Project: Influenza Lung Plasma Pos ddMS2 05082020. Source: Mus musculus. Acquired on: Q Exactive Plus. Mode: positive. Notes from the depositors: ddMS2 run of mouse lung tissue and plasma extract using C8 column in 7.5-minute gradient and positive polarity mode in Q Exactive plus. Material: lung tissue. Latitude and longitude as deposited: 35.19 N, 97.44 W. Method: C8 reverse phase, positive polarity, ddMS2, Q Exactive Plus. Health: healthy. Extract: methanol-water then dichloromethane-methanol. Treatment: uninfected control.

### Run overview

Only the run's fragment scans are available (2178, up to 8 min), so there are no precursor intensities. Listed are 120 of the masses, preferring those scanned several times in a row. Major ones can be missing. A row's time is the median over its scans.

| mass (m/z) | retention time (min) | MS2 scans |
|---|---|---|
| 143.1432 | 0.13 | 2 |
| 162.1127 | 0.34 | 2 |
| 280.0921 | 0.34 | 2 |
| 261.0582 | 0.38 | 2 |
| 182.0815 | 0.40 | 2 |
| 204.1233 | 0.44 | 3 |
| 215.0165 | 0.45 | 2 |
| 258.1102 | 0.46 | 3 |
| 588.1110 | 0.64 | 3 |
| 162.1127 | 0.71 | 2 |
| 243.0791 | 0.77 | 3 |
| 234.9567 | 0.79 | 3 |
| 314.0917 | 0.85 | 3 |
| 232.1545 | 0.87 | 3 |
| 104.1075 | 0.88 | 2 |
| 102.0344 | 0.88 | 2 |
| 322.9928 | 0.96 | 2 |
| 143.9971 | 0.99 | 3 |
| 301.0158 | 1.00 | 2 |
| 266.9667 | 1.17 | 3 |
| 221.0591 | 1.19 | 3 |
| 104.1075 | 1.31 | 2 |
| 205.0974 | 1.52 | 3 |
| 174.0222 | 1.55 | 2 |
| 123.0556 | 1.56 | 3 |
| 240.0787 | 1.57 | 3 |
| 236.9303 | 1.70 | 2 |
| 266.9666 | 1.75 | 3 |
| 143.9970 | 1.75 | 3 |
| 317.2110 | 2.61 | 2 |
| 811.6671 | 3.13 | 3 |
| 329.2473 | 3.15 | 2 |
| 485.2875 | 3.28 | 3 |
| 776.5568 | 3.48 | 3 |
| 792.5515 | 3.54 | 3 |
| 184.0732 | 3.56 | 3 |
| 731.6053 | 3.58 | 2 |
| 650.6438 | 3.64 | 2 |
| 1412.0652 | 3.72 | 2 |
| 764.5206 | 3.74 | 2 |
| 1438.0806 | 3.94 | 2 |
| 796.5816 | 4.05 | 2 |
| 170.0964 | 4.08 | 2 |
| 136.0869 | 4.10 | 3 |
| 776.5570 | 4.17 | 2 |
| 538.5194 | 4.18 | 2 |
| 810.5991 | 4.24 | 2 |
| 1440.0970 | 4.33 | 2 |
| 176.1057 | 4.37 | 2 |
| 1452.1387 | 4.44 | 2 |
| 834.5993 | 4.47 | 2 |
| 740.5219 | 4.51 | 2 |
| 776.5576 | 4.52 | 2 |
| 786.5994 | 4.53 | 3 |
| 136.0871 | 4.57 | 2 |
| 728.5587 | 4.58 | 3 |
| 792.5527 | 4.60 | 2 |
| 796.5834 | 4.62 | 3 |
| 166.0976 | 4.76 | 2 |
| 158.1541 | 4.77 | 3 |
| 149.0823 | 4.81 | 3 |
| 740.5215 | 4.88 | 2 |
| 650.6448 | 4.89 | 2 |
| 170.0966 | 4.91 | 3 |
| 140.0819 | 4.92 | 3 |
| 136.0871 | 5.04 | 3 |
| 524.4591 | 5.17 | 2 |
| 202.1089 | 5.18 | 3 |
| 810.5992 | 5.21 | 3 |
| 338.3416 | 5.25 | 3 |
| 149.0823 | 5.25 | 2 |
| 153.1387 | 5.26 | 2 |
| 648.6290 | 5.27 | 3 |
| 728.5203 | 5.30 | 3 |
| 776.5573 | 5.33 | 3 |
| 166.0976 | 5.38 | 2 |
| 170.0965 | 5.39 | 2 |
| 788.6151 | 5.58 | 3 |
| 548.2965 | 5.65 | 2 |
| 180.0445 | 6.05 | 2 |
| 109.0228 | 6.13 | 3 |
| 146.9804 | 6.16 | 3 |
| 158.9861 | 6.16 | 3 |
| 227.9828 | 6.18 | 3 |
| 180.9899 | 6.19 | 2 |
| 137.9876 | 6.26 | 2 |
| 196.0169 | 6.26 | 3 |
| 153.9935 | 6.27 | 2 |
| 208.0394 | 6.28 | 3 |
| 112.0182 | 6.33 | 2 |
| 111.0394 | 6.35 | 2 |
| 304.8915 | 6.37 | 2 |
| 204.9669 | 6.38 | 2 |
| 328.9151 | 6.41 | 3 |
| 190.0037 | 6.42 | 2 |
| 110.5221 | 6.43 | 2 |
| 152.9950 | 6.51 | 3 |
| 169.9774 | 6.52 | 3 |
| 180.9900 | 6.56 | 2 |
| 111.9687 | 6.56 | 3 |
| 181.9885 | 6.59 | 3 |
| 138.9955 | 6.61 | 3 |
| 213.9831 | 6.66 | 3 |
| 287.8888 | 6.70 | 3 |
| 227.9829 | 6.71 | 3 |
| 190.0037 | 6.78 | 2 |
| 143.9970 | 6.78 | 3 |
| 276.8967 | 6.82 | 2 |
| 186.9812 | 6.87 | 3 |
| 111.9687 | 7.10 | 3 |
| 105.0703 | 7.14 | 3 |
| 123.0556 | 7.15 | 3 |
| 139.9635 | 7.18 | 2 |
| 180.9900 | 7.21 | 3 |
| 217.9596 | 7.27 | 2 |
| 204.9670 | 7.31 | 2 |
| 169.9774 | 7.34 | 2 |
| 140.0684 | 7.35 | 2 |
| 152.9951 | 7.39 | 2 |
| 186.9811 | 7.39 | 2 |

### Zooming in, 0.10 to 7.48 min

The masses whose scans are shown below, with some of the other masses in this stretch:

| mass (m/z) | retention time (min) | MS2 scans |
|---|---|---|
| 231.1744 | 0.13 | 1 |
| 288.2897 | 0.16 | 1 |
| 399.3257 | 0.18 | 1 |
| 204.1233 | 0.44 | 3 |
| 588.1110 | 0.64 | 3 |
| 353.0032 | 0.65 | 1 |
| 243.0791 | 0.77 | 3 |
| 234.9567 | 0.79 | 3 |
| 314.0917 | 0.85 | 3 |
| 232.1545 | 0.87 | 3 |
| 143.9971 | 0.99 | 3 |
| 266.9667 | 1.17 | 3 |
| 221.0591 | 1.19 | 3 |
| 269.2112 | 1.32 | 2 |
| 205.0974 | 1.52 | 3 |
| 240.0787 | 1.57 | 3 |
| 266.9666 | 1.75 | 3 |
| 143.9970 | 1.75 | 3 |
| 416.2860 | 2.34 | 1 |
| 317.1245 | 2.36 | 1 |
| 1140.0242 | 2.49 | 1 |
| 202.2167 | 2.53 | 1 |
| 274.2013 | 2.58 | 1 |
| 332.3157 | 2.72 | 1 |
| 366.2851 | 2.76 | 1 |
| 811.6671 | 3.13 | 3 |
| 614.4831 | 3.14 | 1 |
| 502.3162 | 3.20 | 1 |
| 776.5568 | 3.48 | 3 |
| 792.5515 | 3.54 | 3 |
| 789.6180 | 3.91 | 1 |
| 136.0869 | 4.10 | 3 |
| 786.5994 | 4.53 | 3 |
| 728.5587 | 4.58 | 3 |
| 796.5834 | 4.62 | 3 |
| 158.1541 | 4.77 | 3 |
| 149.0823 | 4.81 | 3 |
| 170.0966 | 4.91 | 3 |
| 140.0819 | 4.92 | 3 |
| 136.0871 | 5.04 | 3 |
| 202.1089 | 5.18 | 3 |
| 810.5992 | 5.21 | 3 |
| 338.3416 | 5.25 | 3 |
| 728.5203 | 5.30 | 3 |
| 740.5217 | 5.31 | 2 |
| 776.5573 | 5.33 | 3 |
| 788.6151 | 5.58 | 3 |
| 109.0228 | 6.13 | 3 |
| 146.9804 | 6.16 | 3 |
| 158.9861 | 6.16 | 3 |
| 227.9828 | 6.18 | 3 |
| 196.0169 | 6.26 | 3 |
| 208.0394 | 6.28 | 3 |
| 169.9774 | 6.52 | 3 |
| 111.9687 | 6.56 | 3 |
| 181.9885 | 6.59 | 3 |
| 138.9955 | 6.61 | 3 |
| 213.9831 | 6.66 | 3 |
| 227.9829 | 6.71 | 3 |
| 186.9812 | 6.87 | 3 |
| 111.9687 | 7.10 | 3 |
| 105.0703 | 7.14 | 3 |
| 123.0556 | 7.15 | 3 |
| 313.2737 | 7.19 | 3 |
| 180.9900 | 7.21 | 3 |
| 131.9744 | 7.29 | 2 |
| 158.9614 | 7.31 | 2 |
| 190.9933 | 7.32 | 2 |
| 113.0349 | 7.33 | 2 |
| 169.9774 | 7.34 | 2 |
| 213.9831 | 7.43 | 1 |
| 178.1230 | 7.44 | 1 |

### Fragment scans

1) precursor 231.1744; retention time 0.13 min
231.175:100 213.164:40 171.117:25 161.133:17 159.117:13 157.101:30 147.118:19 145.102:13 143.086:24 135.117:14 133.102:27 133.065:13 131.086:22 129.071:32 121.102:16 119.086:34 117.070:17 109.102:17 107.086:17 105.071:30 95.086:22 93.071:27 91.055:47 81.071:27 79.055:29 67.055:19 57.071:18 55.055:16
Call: The ion is C16H23O+.
Peak formulas, by exact mass:
m/z 55.055 C4H7+
m/z 57.071 C4H9+
m/z 67.055 C5H7+
m/z 79.055 C6H7+
m/z 81.071 C6H9+
m/z 91.055 C7H7+
m/z 93.071 C7H9+
m/z 95.086 C7H11+
m/z 105.071 C8H9+
m/z 107.086 C8H11+
m/z 109.102 C8H13+
m/z 117.070 C9H9+
m/z 119.086 C9H11+
m/z 121.102 C9H13+
m/z 129.071 C10H9+
m/z 131.086 C10H11+
m/z 133.065 C9H9O+ (loss of C7H14)
m/z 133.102 C10H13+ (loss of C6H10O)
m/z 135.117 C10H15+ (loss of C6H8O)
m/z 143.086 C11H11+ (loss of C5H12O)
m/z 145.102 C11H13+ (loss of C5H10O)
m/z 147.118 C11H15+ (loss of C5H8O)
m/z 157.101 C12H13+ (loss of C4H10O)
m/z 161.133 C12H17+ (loss of C4H6O)
m/z 171.117 C13H15+ (loss of C3H8O)
m/z 213.164 C16H21+ (loss of H2O)
m/z 231.175 C16H23O+ (precursor)

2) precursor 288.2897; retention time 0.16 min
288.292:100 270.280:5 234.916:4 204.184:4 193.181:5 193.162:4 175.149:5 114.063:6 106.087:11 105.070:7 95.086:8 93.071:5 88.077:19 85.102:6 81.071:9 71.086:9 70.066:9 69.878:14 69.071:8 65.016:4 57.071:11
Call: The ion is C17H38NO2+.
Peak formulas, by exact mass:
m/z 57.071 C4H9+
m/z 69.071 C5H9+
m/z 70.066 C4H8N+
m/z 71.086 C5H11+
m/z 81.071 C6H9+
m/z 85.102 C6H13+
m/z 88.077 C4H10NO+
m/z 93.071 C7H9+
m/z 95.086 C7H11+
m/z 106.087 C4H12NO2+
m/z 270.280 C17H36NO+ (loss of H2O)
m/z 288.292 C17H38NO2+ (precursor)

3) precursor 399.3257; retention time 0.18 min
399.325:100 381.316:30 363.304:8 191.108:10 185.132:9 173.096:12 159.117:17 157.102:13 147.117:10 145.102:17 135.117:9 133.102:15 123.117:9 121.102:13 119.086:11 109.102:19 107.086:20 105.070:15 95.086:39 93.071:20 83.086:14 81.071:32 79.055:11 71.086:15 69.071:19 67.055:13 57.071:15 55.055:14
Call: Level 3: related to the [M+H]+ ion of ergocalciferol, C=C1CCC(O)CC1=CC=C1CCCC2(C)C1CCC2C(C)C=CC(C)C(C)C, with +O -CH2 (+1.9793 Da). (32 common, 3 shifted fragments) So [M+H]+ of C27H42O2. The link is tentative.
Peak formulas, by exact mass:
m/z 55.055 C4H7+
m/z 57.071 C4H9+
m/z 67.055 C5H7+
m/z 69.071 C5H9+
m/z 71.086 C5H11+
m/z 79.055 C6H7+
m/z 81.071 C6H9+
m/z 83.086 C6H11+
m/z 93.071 C7H9+
m/z 95.086 C7H11+
m/z 105.070 C8H9+
m/z 107.086 C8H11+
m/z 109.102 C8H13+
m/z 119.086 C9H11+
m/z 121.102 C9H13+
m/z 123.117 C9H15+
m/z 133.102 C10H13+
m/z 135.117 C10H15+
m/z 145.102 C11H13+
m/z 157.102 C12H13+
m/z 159.117 C12H15+
m/z 173.096 C12H13O+
m/z 381.316 C27H41O+ (loss of H2O)
m/z 399.325 C27H43O2+ (precursor)

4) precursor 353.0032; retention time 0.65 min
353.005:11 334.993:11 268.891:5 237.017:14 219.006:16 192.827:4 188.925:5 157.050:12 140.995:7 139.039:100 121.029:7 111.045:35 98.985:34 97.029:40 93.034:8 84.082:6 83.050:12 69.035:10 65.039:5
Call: The ion is C7H15O12P2+. Likely class: Organooxygen compounds.
Peak formulas, by exact mass:
m/z 65.039 C5H5+
m/z 69.035 C4H5O+
m/z 83.050 C5H7O+
m/z 93.034 C6H5O+
m/z 97.029 C5H5O2+
m/z 98.985 H4O4P+
m/z 111.045 C6H7O2+
m/z 121.029 C7H5O2+
m/z 139.039 C7H7O3+
m/z 140.995 C2H6O5P+
m/z 157.050 C7H9O4+
m/z 353.005 C7H15O12P2+ (precursor)

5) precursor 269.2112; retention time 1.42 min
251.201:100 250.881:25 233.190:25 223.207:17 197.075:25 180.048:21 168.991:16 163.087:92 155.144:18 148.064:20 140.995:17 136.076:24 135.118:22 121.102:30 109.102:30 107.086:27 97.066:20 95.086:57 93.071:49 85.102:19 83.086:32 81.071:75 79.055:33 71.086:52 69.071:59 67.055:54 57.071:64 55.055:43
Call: The ion is C16H29O3+.
Peak formulas, by exact mass:
m/z 55.055 C4H7+
m/z 57.071 C4H9+
m/z 67.055 C5H7+
m/z 69.071 C5H9+
m/z 71.086 C5H11+
m/z 79.055 C6H7+
m/z 81.071 C6H9+
m/z 83.086 C6H11+
m/z 85.102 C6H13+
m/z 93.071 C7H9+
m/z 95.086 C7H11+
m/z 97.066 C6H9O+
m/z 107.086 C8H11+
m/z 109.102 C8H13+
m/z 121.102 C9H13+
m/z 135.118 C10H15+
m/z 155.144 C10H19O+
m/z 223.207 C15H27O+ (loss of CH2O2)
m/z 233.190 C16H25O+ (loss of 2 H2O)
m/z 251.201 C16H27O2+ (loss of H2O)

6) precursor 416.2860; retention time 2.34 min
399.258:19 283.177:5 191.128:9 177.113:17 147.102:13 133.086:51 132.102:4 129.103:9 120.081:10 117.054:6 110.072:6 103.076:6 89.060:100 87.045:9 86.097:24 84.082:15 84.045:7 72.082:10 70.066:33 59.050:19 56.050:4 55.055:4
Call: The ion is C18H42NO9+. Likely class: Organooxygen compounds.
Peak formulas, by exact mass:
m/z 55.055 C4H7+
m/z 59.050 C3H7O+
m/z 87.045 C4H7O2+
m/z 89.060 C4H9O2+
m/z 103.076 C5H11O2+
m/z 117.054 C5H9O3+
m/z 133.086 C6H13O3+
m/z 147.102 C7H15O3+
m/z 177.113 C8H17O4+
m/z 191.128 C9H19O4+
m/z 283.177 C12H27O7+

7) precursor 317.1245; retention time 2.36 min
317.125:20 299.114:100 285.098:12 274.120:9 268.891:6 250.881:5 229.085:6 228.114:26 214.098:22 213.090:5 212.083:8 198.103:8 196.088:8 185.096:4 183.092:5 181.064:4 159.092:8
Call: C15H17N4O4+; most likely C15H16N4O4 as [M+H]+. No structure assigned. Likely class: Pteridines and derivatives.
Peak formulas, by exact mass:
m/z 159.092 C10H11N2+
m/z 183.092 C12H11N2+
m/z 196.088 C12H10N3+
m/z 198.103 C12H12N3+
m/z 212.083 C12H10N3O+
m/z 214.098 C12H12N3O+
m/z 228.114 C13H14N3O+ (loss of C2H3NO3)
m/z 274.120 C14H16N3O3+ (loss of HNCO)
m/z 299.114 C15H15N4O3+ (loss of H2O)
m/z 317.125 C15H17N4O4+ (precursor)

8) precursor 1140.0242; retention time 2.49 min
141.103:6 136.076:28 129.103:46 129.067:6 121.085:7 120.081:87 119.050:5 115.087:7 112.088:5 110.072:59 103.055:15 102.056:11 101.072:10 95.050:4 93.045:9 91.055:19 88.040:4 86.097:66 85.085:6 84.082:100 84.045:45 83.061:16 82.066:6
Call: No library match. No formula scored well. By mass alone: 141.103 C7H13N2O+, 136.076 C8H10NO+, 129.067 C5H9N2O2+, 120.081 C8H10N+, 115.087 C5H11N2O+, 112.088 C5H10N3+, 110.072 C5H8N3+, 103.055 C8H7+, 102.056 C4H8NO2+, 101.072 C4H9N2O+, 93.045 C5H5N2+, 91.055 C7H7+, 86.097 C5H12N+, 84.082 C5H10N+, 84.045 C4H6NO+, 83.061 C4H7N2+, 82.066 C5H8N+.

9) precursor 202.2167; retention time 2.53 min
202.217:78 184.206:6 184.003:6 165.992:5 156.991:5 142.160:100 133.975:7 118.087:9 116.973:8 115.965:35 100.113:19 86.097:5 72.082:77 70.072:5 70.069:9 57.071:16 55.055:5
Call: C12H28NO+; most likely C12H27NO as [M+H]+. No structure assigned.
Peak formulas, by exact mass:
m/z 55.055 C4H7+
m/z 57.071 C4H9+
m/z 72.082 C4H10N+
m/z 86.097 C5H12N+
m/z 100.113 C6H14N+
m/z 142.160 C9H20N+ (loss of C3H8O)
m/z 202.217 C12H28NO+ (precursor)

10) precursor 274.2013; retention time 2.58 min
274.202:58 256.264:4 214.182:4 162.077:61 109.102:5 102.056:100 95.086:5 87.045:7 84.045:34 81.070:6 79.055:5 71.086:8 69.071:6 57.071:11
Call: C14H28NO4+; most likely C14H27NO4 as [M+H]+. No structure assigned.
Peak formulas, by exact mass:
m/z 57.071 C4H9+
m/z 69.071 C5H9+
m/z 71.086 C5H11+
m/z 79.055 C6H7+
m/z 81.070 C6H9+
m/z 84.045 C4H6NO+
m/z 87.045 C4H7O2+
m/z 95.086 C7H11+
m/z 102.056 C4H8NO2+
m/z 109.102 C8H13+
m/z 162.077 C6H12NO4+
m/z 214.182 C12H24NO2+ (loss of C2H4O2)
m/z 274.202 C14H28NO4+ (precursor)
Structure candidates for C14H27NO4 [M+H]+, most likely first:
CCCCCC(CC)NC(CCCC(=O)O)C(=O)O, p=0.07
3-[2-carboxyethyl(octan-3-yl)amino]propanoic acid, CCCCCC(CC)N(CCC(=O)O)CCC(=O)O, p=0.07
something else, p=0.86

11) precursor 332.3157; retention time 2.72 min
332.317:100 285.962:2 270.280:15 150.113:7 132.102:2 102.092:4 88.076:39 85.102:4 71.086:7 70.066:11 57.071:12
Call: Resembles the [M+H]+ spectrum of 2,2'-(Tetradecylimino)diethanol (CCCCCCCCCCCCCCN(CCO)CCO, m/z 302.3054); the precursor differs by +CH2O. 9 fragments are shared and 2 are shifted. Likely C19H41NO3, observed as [M+H]+. The formula is firmer than the structure.
Peak formulas, by exact mass:
m/z 57.071 C4H9+
m/z 70.066 C4H8N+
m/z 71.086 C5H11+
m/z 85.102 C6H13+
m/z 88.076 C4H10NO+
m/z 102.092 C5H12NO+
m/z 132.102 C6H14NO2+
m/z 270.280 C17H36NO+ (loss of C2H6O2)
m/z 332.317 C19H42NO3+ (precursor)

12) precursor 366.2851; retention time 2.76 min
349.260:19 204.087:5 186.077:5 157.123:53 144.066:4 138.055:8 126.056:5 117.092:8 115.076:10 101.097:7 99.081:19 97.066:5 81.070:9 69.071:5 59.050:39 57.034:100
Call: C18H40NO6+; most likely C18H36O6 as [M+NH4]+. No structure assigned.
Peak formulas, by exact mass:
m/z 57.034 C3H5O+
m/z 59.050 C3H7O+
m/z 69.071 C5H9+
m/z 81.070 C6H9+
m/z 97.066 C6H9O+
m/z 99.081 C6H11O+
m/z 101.097 C6H13O+
m/z 115.076 C6H11O2+
m/z 117.092 C6H13O2+
m/z 157.123 C9H17O2+
m/z 349.260 C18H37O6+ (loss of NH3)
Structure candidates for C18H36O6 [M+NH4]+, most likely first:
CC1COC(C)COC(C)COC(C)COC(C)COC(C)CO1, p=0.12
1,5,9,13,17,21-hexaoxacyclotetracosane, C1COCCCOCCCOCCCOCCCOCCCOC1, p=0.08
C=CCOCC(C)OCC(C)OCC(C)OCC(C)OCC(C)O, p=0.08
C=CCOC(C)COC(C)COC(C)COC(C)COC(C)CO, p=0.04
something else, p=0.68

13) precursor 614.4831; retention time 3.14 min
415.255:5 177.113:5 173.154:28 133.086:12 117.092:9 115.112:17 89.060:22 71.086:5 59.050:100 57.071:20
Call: C31H68NO10+; most likely C31H64O10 as [M+NH4]+. No structure assigned. Likely class: Organooxygen compounds.
Peak formulas, by exact mass:
m/z 57.071 C4H9+
m/z 59.050 C3H7O+
m/z 71.086 C5H11+
m/z 89.060 C4H9O2+
m/z 115.112 C7H15O+
m/z 117.092 C6H13O2+
m/z 133.086 C6H13O3+
m/z 173.154 C10H21O2+
m/z 177.113 C8H17O4+
m/z 415.255 C18H39O10+
Structure candidates for C31H64O10 [M+NH4]+, most likely first:
CCCCOCC(C)OCC(C)OCC(C)OCC(C)OCC(C)OCC(C)OCC(C)OCC(C)OCC(C)O, p=0.46
CCCCOC(C)COC(C)COC(C)COC(C)COC(C)COC(C)COC(C)COC(C)COC(C)CO, p=0.09
something else, p=0.45

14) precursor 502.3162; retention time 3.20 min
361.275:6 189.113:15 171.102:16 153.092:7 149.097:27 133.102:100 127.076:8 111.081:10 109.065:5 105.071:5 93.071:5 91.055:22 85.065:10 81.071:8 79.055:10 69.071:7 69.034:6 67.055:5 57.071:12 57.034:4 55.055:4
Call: [M+NH4]+ of C29H40O6, probably CCCc1ccc(C2OC(C(O)CO)C3OC(c4ccc(CCC)cc4)OC(CCC)C3O2)cc1. Likely class: Benzene and substituted derivatives.
Peak formulas, by exact mass:
m/z 55.055 C4H7+
m/z 57.034 C3H5O+
m/z 57.071 C4H9+
m/z 67.055 C5H7+
m/z 69.034 C4H5O+
m/z 69.071 C5H9+
m/z 79.055 C6H7+
m/z 81.071 C6H9+
m/z 85.065 C5H9O+
m/z 91.055 C7H7+ benzyl/tropylium
m/z 93.071 C7H9+
m/z 105.071 C8H9+
m/z 109.065 C7H9O+
m/z 111.081 C7H11O+
m/z 127.076 C7H11O2+
m/z 133.102 C10H13+
m/z 149.097 C10H13O+
m/z 153.092 C9H13O2+
m/z 171.102 C9H15O3+
m/z 189.113 C9H17O4+
m/z 361.275 C23H37O3+
Structure candidates for C29H40O6 [M+NH4]+, most likely first:
CCCc1ccc(C2OC(C(O)CO)C3OC(c4ccc(CCC)cc4)OC(CCC)C3O2)cc1, p=0.80
something else, p=0.20

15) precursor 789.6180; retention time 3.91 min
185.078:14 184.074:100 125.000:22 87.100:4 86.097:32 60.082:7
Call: Probably PC 36:1, C44H86NO8P, as [M+H]+. The selected precursor is its M+1 isotope peak.

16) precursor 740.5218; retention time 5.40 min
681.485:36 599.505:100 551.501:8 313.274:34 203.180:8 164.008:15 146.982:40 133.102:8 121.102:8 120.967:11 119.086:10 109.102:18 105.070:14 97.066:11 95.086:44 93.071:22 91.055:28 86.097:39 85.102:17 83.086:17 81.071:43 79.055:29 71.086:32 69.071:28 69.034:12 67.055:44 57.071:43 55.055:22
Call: C41H75NO8P+; most likely C41H74NO8P as [M+H]+. No structure assigned. Likely class: Glycerophospholipids.
Peak formulas, by exact mass:
m/z 55.055 C4H7+
m/z 57.071 C4H9+
m/z 67.055 C5H7+
m/z 69.034 C4H5O+
m/z 69.071 C5H9+
m/z 71.086 C5H11+
m/z 79.055 C6H7+
m/z 81.071 C6H9+
m/z 83.086 C6H11+
m/z 85.102 C6H13+
m/z 86.097 C5H12N+
m/z 91.055 C7H7+
m/z 93.071 C7H9+
m/z 95.086 C7H11+
m/z 97.066 C6H9O+
m/z 105.070 C8H9+
m/z 109.102 C8H13+
m/z 119.086 C9H11+
m/z 121.102 C9H13+
m/z 133.102 C10H13+
m/z 203.180 C15H23+
m/z 313.274 C19H37O3+
m/z 599.505 C39H67O4+

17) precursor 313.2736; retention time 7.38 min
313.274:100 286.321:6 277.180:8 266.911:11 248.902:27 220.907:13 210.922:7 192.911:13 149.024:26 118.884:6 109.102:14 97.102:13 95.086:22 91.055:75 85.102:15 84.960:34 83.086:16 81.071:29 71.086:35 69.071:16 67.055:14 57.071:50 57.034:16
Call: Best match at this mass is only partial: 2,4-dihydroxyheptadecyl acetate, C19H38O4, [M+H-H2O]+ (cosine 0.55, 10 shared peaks). Formula candidates: C19H37O3+, score 0.81. If C19H37O3+: peaks explained: 109.102 C8H13+, 97.102 C7H13+, 95.086 C7H11+, 91.055 C7H7+, 85.102 C6H13+, 83.086 C6H11+, 81.071 C6H9+, 71.086 C5H11+, 69.071 C5H9+, 67.055 C5H7+, 57.071 C4H9+, 57.034 C3H5O+.

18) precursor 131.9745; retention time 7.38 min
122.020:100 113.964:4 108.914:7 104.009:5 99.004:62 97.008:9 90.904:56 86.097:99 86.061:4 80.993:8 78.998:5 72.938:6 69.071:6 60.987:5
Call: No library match. No formula scored well.

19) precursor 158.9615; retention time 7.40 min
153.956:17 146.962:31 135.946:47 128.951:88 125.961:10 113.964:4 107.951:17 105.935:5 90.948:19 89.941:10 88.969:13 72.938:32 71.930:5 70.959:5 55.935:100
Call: Likely salt cluster ion.

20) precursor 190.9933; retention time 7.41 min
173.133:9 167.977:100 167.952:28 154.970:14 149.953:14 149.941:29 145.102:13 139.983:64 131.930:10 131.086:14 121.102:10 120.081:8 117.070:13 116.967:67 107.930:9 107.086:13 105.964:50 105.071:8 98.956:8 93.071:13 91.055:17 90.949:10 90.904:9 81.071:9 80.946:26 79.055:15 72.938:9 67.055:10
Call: Likely inorganic or metal-containing ion. A better scan would help confirm this.

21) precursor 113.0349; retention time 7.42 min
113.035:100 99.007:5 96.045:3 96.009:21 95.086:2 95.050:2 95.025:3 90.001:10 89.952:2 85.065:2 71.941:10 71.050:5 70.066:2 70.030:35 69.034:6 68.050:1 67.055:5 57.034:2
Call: [M+H]+ of C4H4N2O2, probably Uracil, O=c1cc[nH]c(=O)[nH]1.
Peak formulas, by exact mass:
m/z 57.034 C3H5O+ (loss of CN2O)
m/z 70.030 C3H4NO+ (loss of HNCO)
m/z 95.025 C4H3N2O+ (loss of H2O)
m/z 96.009 C4H2NO2+ (loss of NH3)
m/z 113.035 C4H5N2O2+ (precursor)
Structure candidates for C4H4N2O2 [M+H]+, most likely first:
Uracil, O=c1cc[nH]c(=O)[nH]1, p=0.73
something else, p=0.27

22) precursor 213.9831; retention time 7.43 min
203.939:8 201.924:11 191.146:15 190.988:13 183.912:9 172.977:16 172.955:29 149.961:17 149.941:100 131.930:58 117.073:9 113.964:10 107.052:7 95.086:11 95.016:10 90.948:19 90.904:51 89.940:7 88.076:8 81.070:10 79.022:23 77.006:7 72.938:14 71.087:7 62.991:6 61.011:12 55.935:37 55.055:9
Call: Likely inorganic or metal-containing ion.

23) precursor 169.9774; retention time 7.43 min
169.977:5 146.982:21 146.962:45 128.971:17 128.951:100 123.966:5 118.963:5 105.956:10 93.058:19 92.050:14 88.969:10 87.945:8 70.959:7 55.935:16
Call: Likely inorganic or metal-containing ion.

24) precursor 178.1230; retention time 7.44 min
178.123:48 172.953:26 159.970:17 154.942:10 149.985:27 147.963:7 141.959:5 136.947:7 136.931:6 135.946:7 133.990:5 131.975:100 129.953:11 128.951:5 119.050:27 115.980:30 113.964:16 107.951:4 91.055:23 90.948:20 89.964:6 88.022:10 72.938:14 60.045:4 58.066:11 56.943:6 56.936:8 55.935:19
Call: Likely inorganic or metal-containing ion.

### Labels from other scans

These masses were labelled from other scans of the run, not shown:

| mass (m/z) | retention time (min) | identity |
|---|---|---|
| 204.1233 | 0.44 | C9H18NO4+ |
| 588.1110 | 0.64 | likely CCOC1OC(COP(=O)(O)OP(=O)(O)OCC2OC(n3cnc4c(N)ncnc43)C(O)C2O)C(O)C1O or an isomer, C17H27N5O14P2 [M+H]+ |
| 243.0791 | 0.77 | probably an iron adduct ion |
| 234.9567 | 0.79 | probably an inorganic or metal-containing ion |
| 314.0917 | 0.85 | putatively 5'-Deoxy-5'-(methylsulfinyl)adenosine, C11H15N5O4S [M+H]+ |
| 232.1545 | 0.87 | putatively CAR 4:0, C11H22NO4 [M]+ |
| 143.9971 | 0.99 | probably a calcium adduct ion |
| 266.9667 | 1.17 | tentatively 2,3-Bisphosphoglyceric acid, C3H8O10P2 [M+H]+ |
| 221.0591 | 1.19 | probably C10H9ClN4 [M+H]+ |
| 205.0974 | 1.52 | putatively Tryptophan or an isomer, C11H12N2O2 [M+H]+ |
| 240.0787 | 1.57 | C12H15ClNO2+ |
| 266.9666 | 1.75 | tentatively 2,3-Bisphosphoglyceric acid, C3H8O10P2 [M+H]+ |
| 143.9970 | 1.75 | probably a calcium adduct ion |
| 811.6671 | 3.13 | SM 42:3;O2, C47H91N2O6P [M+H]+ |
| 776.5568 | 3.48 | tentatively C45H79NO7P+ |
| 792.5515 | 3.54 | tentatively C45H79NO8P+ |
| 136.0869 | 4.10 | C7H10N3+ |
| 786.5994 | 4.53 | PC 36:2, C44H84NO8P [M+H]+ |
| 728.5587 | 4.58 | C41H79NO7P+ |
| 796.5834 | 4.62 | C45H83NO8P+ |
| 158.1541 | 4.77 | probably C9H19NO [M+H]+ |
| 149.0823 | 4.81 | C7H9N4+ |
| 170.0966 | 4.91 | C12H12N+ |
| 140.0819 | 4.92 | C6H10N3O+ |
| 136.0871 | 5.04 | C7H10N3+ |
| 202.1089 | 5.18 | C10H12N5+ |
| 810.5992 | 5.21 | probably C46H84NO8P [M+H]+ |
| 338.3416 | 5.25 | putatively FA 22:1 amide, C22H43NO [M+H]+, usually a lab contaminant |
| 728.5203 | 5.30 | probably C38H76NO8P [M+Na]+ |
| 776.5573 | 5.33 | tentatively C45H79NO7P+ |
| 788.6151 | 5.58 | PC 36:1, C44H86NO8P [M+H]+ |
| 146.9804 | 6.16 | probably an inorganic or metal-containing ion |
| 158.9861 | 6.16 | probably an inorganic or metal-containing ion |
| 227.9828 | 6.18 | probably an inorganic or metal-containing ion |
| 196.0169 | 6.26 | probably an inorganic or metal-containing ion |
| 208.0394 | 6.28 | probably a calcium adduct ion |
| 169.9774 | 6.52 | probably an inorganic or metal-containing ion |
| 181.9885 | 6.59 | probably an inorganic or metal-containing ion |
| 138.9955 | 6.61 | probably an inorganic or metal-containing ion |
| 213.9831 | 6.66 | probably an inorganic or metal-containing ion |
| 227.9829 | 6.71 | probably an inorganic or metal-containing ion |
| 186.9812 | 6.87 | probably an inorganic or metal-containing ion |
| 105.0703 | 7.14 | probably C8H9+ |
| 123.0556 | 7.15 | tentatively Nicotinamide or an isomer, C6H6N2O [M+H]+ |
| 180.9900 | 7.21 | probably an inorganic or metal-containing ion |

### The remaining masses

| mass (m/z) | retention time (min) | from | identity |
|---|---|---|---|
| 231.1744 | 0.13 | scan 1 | C16H23O+ |
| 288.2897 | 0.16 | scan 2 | C17H38NO2+ |
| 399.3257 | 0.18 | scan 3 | probably C27H42O2 [M+H]+ |
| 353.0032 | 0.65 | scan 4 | C7H15O12P2+ |
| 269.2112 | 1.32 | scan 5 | C16H29O3+ |
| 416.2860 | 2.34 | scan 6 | C18H42NO9+ |
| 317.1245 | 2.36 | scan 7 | probably C15H16N4O4 [M+H]+ |
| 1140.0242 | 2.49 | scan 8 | no label |
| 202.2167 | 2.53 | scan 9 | probably C12H27NO [M+H]+ |
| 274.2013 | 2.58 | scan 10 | probably C14H27NO4 [M+H]+ |
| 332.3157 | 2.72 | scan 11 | probably C19H41NO3 [M+H]+ |
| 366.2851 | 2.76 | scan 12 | probably C18H36O6 [M+NH4]+ |
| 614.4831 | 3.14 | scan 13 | probably C31H64O10 [M+NH4]+ |
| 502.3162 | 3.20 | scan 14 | likely CCCc1ccc(C2OC(C(O)CO)C3OC(c4ccc(CCC)cc4)OC(CCC)C3O2)cc1, C29H40O6 [M+NH4]+ |
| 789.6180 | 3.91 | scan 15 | perhaps an isotope peak of C44H87NO8P+ |
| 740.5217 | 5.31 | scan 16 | probably C41H74NO8P [M+H]+ |
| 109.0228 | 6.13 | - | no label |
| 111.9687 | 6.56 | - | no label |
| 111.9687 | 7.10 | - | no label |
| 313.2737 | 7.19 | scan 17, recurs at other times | no label (perhaps background, or a peak's tail) |
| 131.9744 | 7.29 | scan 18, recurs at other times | no label (perhaps background, or a peak's tail) |
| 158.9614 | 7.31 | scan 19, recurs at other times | probably a salt cluster ion (perhaps background, or a peak's tail) |
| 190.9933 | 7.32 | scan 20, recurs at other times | probably an inorganic or metal-containing ion (perhaps background, or a peak's tail) |
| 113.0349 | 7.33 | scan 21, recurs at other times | likely Uracil, C4H4N2O2 [M+H]+ (perhaps background, or a peak's tail) |
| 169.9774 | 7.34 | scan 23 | probably an inorganic or metal-containing ion |
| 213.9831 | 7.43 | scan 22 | probably an inorganic or metal-containing ion |
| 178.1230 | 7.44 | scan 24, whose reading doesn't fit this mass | no label |